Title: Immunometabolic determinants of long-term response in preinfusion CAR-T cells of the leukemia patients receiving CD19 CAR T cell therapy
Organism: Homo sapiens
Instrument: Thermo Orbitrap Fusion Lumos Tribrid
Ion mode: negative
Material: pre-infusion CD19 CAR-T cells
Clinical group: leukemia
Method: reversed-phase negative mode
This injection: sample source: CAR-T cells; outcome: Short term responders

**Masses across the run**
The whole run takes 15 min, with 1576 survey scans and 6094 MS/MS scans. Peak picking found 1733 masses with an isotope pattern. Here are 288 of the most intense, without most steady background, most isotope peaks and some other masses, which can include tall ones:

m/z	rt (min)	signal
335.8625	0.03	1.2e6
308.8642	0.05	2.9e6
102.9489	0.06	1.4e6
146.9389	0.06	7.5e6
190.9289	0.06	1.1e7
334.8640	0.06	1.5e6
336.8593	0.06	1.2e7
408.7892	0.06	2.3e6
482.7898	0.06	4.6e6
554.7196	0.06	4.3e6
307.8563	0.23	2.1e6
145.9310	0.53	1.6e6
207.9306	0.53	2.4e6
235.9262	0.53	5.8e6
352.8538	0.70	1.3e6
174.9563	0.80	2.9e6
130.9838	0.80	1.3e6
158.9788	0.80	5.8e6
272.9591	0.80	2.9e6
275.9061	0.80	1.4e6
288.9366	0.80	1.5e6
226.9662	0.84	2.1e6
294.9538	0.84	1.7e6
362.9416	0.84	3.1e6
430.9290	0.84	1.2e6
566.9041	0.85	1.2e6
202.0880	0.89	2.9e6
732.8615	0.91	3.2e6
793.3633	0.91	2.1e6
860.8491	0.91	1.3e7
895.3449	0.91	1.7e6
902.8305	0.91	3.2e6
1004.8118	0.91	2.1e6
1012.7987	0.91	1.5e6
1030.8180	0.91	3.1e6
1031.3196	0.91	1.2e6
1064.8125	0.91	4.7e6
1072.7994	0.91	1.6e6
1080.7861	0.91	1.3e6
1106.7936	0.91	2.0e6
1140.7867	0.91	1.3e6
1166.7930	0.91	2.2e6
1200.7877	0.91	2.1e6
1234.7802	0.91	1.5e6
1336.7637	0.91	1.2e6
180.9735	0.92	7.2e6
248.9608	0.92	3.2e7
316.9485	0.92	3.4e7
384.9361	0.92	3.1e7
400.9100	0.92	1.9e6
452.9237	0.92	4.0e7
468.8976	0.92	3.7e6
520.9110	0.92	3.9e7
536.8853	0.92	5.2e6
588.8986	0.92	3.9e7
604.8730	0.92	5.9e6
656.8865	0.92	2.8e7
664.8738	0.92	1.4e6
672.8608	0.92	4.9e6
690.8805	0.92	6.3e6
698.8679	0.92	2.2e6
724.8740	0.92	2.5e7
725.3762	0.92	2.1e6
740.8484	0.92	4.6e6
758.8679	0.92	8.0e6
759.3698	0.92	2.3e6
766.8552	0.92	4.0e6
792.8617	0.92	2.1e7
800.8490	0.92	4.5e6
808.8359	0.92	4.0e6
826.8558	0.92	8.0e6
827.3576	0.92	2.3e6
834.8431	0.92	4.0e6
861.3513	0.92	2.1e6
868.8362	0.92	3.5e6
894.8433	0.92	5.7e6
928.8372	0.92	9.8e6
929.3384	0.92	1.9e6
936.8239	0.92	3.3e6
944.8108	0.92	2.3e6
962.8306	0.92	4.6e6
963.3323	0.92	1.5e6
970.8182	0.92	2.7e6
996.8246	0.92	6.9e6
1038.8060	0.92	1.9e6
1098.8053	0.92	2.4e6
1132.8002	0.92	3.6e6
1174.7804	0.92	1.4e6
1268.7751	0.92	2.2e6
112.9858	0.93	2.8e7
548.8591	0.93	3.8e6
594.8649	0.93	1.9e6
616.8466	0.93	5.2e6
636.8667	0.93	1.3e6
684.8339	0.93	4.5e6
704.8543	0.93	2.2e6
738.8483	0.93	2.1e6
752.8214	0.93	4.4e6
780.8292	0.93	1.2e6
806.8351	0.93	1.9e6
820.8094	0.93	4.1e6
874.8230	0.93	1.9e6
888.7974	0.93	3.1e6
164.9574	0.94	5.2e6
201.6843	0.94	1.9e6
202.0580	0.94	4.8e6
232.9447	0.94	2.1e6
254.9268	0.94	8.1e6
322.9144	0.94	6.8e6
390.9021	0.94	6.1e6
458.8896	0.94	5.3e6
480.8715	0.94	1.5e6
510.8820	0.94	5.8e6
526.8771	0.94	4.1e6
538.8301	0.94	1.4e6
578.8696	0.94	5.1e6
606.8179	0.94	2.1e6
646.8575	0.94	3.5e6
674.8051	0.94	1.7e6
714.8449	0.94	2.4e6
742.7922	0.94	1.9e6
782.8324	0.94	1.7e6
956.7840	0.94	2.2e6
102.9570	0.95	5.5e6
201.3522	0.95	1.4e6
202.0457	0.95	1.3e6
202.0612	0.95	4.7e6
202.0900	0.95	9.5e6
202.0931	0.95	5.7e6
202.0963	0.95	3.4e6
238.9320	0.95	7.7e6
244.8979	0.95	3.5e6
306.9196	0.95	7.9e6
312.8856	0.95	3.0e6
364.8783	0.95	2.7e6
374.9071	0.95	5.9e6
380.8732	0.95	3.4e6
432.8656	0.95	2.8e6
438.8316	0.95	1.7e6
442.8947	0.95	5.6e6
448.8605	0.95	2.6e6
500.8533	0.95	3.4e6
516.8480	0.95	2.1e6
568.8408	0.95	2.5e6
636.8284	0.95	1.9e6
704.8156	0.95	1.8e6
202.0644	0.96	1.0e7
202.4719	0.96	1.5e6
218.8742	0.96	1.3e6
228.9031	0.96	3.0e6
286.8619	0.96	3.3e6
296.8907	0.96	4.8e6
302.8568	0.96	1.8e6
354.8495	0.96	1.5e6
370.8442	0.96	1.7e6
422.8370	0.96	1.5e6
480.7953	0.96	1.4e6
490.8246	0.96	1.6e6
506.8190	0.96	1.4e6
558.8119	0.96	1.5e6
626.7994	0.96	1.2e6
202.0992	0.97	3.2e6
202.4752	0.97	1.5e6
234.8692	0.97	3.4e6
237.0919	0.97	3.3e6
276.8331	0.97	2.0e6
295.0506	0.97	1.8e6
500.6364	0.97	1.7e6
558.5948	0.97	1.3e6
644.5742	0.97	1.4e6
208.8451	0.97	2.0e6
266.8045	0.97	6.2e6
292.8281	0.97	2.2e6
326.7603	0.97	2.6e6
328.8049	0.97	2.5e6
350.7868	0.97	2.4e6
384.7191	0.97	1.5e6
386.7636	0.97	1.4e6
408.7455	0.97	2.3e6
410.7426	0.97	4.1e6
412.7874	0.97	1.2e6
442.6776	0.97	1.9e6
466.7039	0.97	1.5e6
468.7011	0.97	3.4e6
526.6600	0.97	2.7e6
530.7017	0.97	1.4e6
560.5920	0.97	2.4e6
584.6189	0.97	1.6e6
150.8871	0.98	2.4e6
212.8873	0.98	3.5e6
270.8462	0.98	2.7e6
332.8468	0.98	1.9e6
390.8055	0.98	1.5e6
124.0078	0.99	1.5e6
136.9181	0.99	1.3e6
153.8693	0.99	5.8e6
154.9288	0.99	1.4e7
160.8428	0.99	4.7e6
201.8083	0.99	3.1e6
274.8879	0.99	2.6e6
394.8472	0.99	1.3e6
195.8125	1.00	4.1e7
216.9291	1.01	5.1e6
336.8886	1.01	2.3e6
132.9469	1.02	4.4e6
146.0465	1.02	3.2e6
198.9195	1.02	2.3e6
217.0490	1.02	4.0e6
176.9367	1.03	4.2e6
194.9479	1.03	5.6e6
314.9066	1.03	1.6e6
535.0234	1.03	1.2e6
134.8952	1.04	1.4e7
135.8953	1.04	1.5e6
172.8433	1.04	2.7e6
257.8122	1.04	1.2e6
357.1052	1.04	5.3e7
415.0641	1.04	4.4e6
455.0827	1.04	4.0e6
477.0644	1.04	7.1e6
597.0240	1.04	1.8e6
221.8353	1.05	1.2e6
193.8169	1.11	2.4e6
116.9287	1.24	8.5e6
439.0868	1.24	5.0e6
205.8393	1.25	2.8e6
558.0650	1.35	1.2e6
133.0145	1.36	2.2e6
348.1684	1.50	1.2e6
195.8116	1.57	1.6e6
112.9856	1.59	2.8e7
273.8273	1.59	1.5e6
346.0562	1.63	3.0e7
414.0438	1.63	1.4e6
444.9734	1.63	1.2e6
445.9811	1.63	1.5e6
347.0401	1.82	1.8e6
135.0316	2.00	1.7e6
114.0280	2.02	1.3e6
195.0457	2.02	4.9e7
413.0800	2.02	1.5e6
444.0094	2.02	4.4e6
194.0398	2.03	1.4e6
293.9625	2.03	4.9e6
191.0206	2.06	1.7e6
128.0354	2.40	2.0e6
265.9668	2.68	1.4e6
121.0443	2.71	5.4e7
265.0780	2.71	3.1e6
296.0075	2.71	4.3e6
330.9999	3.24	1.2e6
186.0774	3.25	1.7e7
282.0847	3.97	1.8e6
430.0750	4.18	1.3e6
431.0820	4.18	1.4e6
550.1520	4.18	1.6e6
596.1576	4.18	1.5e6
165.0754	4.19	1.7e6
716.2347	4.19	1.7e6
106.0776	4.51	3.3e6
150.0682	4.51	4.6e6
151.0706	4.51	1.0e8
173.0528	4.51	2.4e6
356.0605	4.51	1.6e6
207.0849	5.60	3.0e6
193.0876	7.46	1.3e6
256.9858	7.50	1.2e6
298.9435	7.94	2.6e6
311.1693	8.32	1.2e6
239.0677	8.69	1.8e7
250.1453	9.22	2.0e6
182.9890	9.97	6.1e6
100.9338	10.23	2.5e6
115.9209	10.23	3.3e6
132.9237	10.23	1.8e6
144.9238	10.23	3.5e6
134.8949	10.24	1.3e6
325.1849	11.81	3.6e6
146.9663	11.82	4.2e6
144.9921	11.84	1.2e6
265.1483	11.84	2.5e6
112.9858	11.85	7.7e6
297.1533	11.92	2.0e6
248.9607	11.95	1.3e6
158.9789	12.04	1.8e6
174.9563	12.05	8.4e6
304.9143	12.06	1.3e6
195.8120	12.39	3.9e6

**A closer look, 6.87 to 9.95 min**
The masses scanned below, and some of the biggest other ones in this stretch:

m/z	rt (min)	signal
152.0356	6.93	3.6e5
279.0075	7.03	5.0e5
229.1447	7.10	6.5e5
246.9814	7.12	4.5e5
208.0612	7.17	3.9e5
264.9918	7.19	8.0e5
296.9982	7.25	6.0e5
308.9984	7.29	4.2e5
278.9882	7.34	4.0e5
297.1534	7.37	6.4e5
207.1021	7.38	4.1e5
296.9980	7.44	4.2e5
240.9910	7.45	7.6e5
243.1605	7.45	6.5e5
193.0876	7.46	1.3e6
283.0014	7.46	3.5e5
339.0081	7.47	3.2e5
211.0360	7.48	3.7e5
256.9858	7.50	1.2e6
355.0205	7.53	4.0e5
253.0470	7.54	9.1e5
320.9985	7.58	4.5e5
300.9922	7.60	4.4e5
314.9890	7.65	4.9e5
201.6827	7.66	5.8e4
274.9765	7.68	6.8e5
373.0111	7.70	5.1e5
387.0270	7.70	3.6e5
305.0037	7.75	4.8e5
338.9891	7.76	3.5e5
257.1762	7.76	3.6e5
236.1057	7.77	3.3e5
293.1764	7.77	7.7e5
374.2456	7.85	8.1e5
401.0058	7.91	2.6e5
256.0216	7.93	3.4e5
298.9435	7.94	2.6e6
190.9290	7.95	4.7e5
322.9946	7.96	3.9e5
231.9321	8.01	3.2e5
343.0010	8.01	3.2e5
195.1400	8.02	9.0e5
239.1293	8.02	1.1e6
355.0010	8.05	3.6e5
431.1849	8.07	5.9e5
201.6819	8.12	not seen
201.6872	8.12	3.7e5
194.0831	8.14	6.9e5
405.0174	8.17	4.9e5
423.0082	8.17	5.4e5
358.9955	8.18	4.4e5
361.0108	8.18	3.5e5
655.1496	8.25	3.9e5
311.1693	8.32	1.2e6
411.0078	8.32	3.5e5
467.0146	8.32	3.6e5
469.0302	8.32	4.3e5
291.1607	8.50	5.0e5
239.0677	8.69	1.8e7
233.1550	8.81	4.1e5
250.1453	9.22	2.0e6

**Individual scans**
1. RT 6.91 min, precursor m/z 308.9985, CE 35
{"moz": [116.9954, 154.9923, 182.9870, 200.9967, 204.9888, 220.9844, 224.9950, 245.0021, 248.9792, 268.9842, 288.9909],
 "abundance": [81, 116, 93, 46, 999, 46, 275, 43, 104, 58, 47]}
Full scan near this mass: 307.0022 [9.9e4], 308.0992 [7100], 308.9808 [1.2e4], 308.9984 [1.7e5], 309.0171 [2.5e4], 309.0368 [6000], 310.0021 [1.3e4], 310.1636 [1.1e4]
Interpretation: Best ion formula, uncertain: C7H5F7NaO4-. This ion alone may not settle the call. (p = 0.74).
Annotated peaks: 288.9909: C7H4F6NaO4- (loss of HF); 248.9792: C7F7O2-; 245.0021: C6H4F6NaO2- (loss of CHFO2); 224.9950: C6H3F5NaO2- (loss of CH2F2O2); 200.9967: C6H2F5O2-; 182.9870: C6F5O-

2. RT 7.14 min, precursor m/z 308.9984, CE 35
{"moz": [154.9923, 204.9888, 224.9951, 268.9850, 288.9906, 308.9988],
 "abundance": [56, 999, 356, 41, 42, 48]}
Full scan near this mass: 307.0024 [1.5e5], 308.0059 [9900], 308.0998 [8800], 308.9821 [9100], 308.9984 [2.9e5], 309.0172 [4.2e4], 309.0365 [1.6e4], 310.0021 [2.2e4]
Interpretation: Best ion formula, uncertain: C7H5F7NaO4-. This ion alone may not settle the call. (p = 0.80).
Annotated peaks: 308.9988: C7H5F7NaO4- precursor; 288.9906: C7H4F6NaO4- (loss of HF); 224.9951: C6H3F5NaO2- (loss of CH2F2O2)

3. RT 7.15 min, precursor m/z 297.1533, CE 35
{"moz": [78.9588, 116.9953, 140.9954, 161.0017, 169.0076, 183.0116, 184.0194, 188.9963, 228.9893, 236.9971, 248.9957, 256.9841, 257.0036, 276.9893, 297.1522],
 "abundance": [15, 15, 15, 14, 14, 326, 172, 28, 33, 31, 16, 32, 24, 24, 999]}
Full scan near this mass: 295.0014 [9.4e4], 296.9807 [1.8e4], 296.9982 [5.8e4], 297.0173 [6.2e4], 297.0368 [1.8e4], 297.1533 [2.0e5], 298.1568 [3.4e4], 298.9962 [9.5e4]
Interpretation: Ion C16H25O3S-, likely [M-H]- of C16H26O3S; structure open. A better scan would help confirm this. (p = 0.93).
Annotated peaks: 297.1522: C16H25O3S- precursor; 184.0194: C8H8O3S-•; 183.0116: C8H7O3S-

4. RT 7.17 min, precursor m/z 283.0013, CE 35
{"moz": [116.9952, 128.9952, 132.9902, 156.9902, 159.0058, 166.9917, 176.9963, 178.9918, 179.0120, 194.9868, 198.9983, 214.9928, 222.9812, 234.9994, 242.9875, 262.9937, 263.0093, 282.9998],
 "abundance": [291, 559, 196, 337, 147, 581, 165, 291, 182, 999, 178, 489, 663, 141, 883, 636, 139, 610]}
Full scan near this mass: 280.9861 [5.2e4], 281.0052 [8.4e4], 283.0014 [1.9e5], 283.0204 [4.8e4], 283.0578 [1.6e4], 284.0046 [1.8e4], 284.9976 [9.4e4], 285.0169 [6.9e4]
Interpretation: Mass differences fit HF to 262.9937.

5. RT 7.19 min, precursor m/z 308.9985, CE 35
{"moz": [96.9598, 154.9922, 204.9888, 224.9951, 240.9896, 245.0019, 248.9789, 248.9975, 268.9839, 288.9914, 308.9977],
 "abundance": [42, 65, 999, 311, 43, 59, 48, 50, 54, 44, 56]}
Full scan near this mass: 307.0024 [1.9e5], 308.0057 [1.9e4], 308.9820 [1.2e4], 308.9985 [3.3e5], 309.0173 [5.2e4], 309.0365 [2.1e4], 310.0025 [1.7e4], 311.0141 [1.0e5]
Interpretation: Best ion formula, uncertain: C7H5F7NaO4-. This ion alone may not settle the call. (p = 0.70).
Annotated peaks: 308.9977: C7H5F7NaO4- precursor; 288.9914: C7H4F6NaO4- (loss of HF); 248.9975: C7H3F6O3-; 248.9789: C7F7O2-; 245.0019: C6H4F6NaO2- (loss of CHFO2); 240.9896: C6H3F5NaO3- (loss of CH2F2O); 224.9951: C6H3F5NaO2- (loss of CH2F2O2)

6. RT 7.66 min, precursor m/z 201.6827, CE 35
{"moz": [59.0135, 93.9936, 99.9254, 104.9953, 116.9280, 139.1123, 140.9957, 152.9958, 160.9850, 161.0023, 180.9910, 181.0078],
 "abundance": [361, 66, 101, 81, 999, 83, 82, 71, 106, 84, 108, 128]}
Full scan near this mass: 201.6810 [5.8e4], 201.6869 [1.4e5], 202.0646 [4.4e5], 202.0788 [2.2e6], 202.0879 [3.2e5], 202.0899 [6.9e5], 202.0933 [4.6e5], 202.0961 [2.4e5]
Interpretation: Likely inorganic or metal-containing ion. A better scan would help confirm this. (p = 0.78) The spectrum may be mixed.

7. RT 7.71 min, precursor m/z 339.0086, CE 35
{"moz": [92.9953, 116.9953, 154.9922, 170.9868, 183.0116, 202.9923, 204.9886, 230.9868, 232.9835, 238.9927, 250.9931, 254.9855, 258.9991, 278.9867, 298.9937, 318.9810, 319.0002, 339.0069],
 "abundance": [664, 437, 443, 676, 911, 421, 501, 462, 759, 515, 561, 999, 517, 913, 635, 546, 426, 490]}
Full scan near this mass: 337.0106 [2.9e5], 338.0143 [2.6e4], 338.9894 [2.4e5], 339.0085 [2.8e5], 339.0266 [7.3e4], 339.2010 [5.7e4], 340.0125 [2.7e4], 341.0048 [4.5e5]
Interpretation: Mass differences fit HF to 319.0002, C2H4O2 to 278.9867. The spectrum may be mixed.

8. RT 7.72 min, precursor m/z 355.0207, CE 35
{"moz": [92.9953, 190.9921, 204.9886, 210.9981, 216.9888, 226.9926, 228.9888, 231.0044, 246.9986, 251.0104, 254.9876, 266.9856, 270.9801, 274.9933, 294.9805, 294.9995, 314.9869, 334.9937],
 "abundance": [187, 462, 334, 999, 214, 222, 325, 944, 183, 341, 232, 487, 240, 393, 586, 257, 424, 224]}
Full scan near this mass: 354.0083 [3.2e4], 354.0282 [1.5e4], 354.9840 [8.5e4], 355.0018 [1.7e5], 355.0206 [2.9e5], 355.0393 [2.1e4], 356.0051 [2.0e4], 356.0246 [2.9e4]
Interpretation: Likely metal adduct ion. (p = 0.55)

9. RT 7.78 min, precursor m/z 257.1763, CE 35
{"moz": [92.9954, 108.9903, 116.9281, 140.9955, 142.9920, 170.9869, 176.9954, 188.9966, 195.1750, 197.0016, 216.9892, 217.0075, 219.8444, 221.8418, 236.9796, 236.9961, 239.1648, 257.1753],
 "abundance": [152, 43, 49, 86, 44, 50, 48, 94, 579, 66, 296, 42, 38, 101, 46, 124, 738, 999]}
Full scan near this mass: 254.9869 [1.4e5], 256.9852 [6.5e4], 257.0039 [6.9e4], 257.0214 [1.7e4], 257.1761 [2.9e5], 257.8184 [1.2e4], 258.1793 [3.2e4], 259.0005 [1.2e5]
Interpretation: Tentatively Tetradecanedioic acid, O=C(O)CCCCCCCCCCCCC(=O)O or a related isomer (C14H26O4, [M-H]-). (p = 0.51).
Annotated peaks: 257.1753: C14H25O4- precursor; 239.1648: C14H23O3- (loss of H2O); 195.1750: C13H23O- (loss of CH2O3)

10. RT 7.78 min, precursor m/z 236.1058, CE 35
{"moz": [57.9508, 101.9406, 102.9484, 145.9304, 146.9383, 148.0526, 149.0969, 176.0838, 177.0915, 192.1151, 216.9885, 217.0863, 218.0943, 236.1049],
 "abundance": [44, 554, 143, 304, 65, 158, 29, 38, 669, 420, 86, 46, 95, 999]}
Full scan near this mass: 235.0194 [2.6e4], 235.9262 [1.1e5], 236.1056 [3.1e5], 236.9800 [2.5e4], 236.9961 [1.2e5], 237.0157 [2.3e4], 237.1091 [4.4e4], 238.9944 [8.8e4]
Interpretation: Mass differences fit H2O to 218.0943, CO2 to 192.1151.

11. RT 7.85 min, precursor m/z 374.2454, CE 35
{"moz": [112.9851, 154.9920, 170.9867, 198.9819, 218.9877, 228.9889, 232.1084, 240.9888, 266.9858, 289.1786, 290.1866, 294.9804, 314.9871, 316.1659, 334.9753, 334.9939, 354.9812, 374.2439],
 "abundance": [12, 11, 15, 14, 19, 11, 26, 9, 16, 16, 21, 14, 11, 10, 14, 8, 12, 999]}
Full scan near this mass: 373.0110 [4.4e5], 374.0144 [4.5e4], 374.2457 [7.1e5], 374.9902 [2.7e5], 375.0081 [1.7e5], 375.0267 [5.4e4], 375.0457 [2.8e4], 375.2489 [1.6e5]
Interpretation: Ion C21H32N3O3-, likely [M-H]- of C21H33N3O3; structure open.

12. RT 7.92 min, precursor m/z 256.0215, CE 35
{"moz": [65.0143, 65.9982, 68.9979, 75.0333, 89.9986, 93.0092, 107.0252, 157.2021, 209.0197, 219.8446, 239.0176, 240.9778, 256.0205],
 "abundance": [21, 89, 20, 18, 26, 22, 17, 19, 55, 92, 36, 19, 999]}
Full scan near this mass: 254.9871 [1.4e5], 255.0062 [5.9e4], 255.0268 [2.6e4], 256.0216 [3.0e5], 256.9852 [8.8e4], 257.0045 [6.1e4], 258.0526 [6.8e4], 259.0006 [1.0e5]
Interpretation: Ion C8H6N3O7-, likely [M-H]- of C8H7N3O7; structure open. (p = 0.93).
Annotated peaks: 256.0205: C8H6N3O7- precursor; 239.0176: C8H5N3O6-•; 107.0252: C5H3N2O-; 93.0092: C4HN2O-; 68.9979: C3HO2-; 65.9982: C3NO-; 65.0143: C3HN2-
Candidates for C8H7N3O7 [M-H]-, with the chance of each: 3-ethyl-2,4,6-trinitrophenol, CCc1c([N+](=O)[O-])cc([N+](=O)[O-])c(O)c1[N+](=O)[O-]: 9%; 3,5-dimethyl-2,4,6-trinitrophenol, Cc1c([N+](=O)[O-])c(C)c([N+](=O)[O-])c(O)c1[N+](=O)[O-]: 5%; other: 86%

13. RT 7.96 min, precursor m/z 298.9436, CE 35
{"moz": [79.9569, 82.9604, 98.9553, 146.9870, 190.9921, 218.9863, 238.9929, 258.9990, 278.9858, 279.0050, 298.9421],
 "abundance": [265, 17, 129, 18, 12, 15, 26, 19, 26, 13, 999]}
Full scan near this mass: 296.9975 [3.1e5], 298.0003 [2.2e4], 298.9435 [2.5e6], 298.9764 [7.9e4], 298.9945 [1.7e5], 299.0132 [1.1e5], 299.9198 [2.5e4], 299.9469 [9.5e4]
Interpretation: Likely inorganic or metal-containing ion. (p = 0.80)

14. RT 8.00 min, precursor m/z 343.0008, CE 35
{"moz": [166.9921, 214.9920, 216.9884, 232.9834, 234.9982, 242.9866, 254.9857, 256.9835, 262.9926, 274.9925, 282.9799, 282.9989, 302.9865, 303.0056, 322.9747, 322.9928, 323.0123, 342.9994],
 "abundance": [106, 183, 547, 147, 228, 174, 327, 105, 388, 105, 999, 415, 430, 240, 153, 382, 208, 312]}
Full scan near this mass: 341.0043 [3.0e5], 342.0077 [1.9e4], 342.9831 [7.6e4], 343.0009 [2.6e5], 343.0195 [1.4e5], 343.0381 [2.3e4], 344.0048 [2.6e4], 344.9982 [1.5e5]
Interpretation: Likely metal adduct ion. (p = 0.70)

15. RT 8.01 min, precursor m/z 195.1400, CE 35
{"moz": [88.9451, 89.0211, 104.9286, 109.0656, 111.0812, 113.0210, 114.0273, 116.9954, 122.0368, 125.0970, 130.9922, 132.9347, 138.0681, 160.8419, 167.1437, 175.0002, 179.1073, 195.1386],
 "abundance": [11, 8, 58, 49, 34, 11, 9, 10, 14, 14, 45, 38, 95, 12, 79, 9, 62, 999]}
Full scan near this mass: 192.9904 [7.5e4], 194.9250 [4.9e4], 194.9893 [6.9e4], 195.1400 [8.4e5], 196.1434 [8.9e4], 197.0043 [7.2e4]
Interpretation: Best ion formula, uncertain: C12H19O2-. (p = 0.90).
Annotated peaks: 195.1386: C12H19O2- precursor; 179.1073: C11H15O2- (loss of CH4); 167.1437: C11H19O- (loss of CO); 138.0681: C8H10O2-•; 125.0970: C8H13O- (loss of C4H6O); 111.0812: C7H11O- (loss of C5H8O); 109.0656: C7H9O- (loss of C5H10O)

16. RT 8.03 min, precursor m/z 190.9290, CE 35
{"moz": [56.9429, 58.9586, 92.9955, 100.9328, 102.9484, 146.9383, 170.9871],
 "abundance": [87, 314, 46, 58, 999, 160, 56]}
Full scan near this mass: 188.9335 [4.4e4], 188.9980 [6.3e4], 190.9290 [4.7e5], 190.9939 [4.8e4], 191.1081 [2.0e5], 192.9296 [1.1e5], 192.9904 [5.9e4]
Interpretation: Likely inorganic or metal-containing ion. (p = 0.80)

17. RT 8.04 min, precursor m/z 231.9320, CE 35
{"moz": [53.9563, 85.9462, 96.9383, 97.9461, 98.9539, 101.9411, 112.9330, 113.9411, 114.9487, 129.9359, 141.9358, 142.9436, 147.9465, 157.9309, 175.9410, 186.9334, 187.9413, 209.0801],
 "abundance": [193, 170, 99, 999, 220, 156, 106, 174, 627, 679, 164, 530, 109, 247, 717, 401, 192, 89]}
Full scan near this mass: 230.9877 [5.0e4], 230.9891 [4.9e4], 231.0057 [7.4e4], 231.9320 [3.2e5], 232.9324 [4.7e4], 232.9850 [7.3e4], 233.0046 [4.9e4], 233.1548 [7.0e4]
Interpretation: Likely inorganic or metal-containing ion. (p = 0.80)

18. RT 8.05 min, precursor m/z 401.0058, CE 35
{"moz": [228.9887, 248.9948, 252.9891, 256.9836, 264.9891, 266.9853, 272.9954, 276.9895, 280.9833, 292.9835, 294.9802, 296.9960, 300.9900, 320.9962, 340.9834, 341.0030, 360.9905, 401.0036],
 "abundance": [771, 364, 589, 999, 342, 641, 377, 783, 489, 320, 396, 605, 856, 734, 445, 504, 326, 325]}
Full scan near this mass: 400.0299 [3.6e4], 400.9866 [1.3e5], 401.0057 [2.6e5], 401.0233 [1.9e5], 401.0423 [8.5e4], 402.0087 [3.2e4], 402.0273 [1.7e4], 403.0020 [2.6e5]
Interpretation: Mass differences fit C2H4O2 to 340.9834. The spectrum may be mixed.

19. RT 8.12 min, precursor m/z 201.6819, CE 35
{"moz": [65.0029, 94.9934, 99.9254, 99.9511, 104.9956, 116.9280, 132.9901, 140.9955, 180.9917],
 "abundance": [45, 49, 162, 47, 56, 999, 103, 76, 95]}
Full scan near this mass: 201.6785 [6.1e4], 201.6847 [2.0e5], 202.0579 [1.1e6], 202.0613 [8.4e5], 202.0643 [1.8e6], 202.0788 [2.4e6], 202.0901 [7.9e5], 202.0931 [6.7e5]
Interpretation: Likely inorganic or metal-containing ion. (p = 0.80) The spectrum may be mixed.

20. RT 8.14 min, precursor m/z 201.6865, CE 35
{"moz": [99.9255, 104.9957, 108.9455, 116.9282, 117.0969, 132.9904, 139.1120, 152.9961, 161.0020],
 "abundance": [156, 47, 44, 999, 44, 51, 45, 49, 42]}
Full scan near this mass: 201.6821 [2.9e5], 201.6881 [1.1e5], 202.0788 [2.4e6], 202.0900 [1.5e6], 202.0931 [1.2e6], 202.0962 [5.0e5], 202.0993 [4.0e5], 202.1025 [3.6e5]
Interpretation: Likely inorganic or metal-containing ion. (p = 0.80) The spectrum may be mixed.

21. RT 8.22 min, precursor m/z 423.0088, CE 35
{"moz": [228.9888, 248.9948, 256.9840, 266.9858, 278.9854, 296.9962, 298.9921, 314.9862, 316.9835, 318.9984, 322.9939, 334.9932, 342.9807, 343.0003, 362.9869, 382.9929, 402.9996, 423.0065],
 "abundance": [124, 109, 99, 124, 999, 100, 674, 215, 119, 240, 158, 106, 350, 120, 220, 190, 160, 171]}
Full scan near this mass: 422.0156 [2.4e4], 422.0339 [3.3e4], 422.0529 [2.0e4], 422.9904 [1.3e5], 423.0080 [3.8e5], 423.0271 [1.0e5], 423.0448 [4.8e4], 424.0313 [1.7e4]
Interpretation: Mass differences fit HF to 402.9996, C2H4O2 to 362.9869.

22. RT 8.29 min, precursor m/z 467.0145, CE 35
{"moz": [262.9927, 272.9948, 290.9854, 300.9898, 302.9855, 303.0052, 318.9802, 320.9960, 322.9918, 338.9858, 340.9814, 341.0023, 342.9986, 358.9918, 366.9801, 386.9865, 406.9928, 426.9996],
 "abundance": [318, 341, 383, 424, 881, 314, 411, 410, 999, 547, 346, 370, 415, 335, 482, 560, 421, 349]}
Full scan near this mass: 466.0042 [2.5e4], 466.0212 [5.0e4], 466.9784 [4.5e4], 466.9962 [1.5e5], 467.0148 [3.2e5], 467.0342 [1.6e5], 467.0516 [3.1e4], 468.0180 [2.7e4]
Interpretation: Mass differences fit C2H4O2 to 406.9928. Formula candidates: C19H16ClN2O6S2-, score 0.12. The spectrum may be mixed.

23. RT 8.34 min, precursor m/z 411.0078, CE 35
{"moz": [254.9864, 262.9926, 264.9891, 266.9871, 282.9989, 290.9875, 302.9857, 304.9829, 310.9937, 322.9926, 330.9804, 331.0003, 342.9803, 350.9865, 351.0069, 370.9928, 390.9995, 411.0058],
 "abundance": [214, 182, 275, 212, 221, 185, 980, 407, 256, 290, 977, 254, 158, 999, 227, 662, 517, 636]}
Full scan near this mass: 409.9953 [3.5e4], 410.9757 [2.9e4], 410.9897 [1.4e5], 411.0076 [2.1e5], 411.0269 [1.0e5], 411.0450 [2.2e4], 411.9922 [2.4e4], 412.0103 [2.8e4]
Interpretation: Mass differences fit HF to 390.9995. Formula candidates: C16H11BrF3N4O-, score 0.17. The spectrum may be mixed.

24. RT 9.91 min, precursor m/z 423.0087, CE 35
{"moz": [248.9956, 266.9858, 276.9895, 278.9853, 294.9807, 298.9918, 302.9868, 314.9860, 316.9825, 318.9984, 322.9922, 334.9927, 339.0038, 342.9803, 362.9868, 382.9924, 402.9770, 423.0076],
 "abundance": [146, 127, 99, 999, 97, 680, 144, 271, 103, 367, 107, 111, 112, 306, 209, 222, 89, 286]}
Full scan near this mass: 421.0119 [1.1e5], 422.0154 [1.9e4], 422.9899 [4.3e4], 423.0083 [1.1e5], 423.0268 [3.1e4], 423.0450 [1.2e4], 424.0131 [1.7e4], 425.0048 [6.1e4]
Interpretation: Mass differences fit C2H4O2 to 362.9868. Formula candidates: C22H12ClO5S-, score 0.16.

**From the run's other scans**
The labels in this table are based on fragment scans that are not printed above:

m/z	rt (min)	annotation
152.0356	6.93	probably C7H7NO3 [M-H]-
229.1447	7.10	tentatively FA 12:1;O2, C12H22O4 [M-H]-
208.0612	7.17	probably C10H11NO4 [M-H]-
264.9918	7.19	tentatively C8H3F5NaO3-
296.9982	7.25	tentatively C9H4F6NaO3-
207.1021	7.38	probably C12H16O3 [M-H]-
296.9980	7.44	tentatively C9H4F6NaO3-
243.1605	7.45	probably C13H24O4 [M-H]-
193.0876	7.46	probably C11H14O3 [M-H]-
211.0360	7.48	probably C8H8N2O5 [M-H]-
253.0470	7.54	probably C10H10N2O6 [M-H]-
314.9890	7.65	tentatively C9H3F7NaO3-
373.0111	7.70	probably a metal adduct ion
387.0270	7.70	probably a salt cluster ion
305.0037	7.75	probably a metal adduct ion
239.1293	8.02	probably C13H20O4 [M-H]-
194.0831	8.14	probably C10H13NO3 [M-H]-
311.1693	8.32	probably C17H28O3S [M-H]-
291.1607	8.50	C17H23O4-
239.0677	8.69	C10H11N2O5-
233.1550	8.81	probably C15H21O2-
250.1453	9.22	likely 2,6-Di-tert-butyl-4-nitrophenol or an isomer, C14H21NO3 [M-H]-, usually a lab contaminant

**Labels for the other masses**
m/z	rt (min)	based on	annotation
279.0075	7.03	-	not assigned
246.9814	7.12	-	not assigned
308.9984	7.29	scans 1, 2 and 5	tentatively C7H5F7NaO4-
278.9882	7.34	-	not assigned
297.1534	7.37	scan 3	probably C16H26O3S [M-H]-
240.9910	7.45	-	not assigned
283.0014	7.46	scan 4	not assigned
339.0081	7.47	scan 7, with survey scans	probably an isotope peak of 337.0104
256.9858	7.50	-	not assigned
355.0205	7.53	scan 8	probably a metal adduct ion
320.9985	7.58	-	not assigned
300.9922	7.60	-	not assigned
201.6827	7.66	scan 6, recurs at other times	probably an inorganic or metal-containing ion (perhaps background, or a peak's tail)
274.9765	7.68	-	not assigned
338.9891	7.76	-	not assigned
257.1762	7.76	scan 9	tentatively Tetradecanedioic acid or an isomer, C14H26O4 [M-H]-
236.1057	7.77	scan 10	not assigned
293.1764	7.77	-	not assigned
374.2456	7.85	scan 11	probably C21H33N3O3 [M-H]-
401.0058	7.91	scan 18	not assigned
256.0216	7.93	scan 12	probably C8H7N3O7 [M-H]-
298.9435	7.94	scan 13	probably an inorganic or metal-containing ion
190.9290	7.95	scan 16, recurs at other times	probably an inorganic or metal-containing ion (perhaps background, or a peak's tail)
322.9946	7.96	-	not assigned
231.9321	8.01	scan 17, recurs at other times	probably an inorganic or metal-containing ion (perhaps background, or a peak's tail)
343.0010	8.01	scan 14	probably a metal adduct ion
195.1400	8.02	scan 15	tentatively C12H19O2-
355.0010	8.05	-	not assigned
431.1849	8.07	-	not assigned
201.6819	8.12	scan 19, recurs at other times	probably an inorganic or metal-containing ion (not in the survey scan, so doubtful) (perhaps background, or a peak's tail)
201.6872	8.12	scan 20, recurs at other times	probably an inorganic or metal-containing ion (perhaps background, or a peak's tail)
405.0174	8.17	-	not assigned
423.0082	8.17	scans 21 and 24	not assigned
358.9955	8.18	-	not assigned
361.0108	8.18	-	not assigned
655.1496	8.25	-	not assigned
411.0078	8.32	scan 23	not assigned
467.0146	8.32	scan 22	not assigned
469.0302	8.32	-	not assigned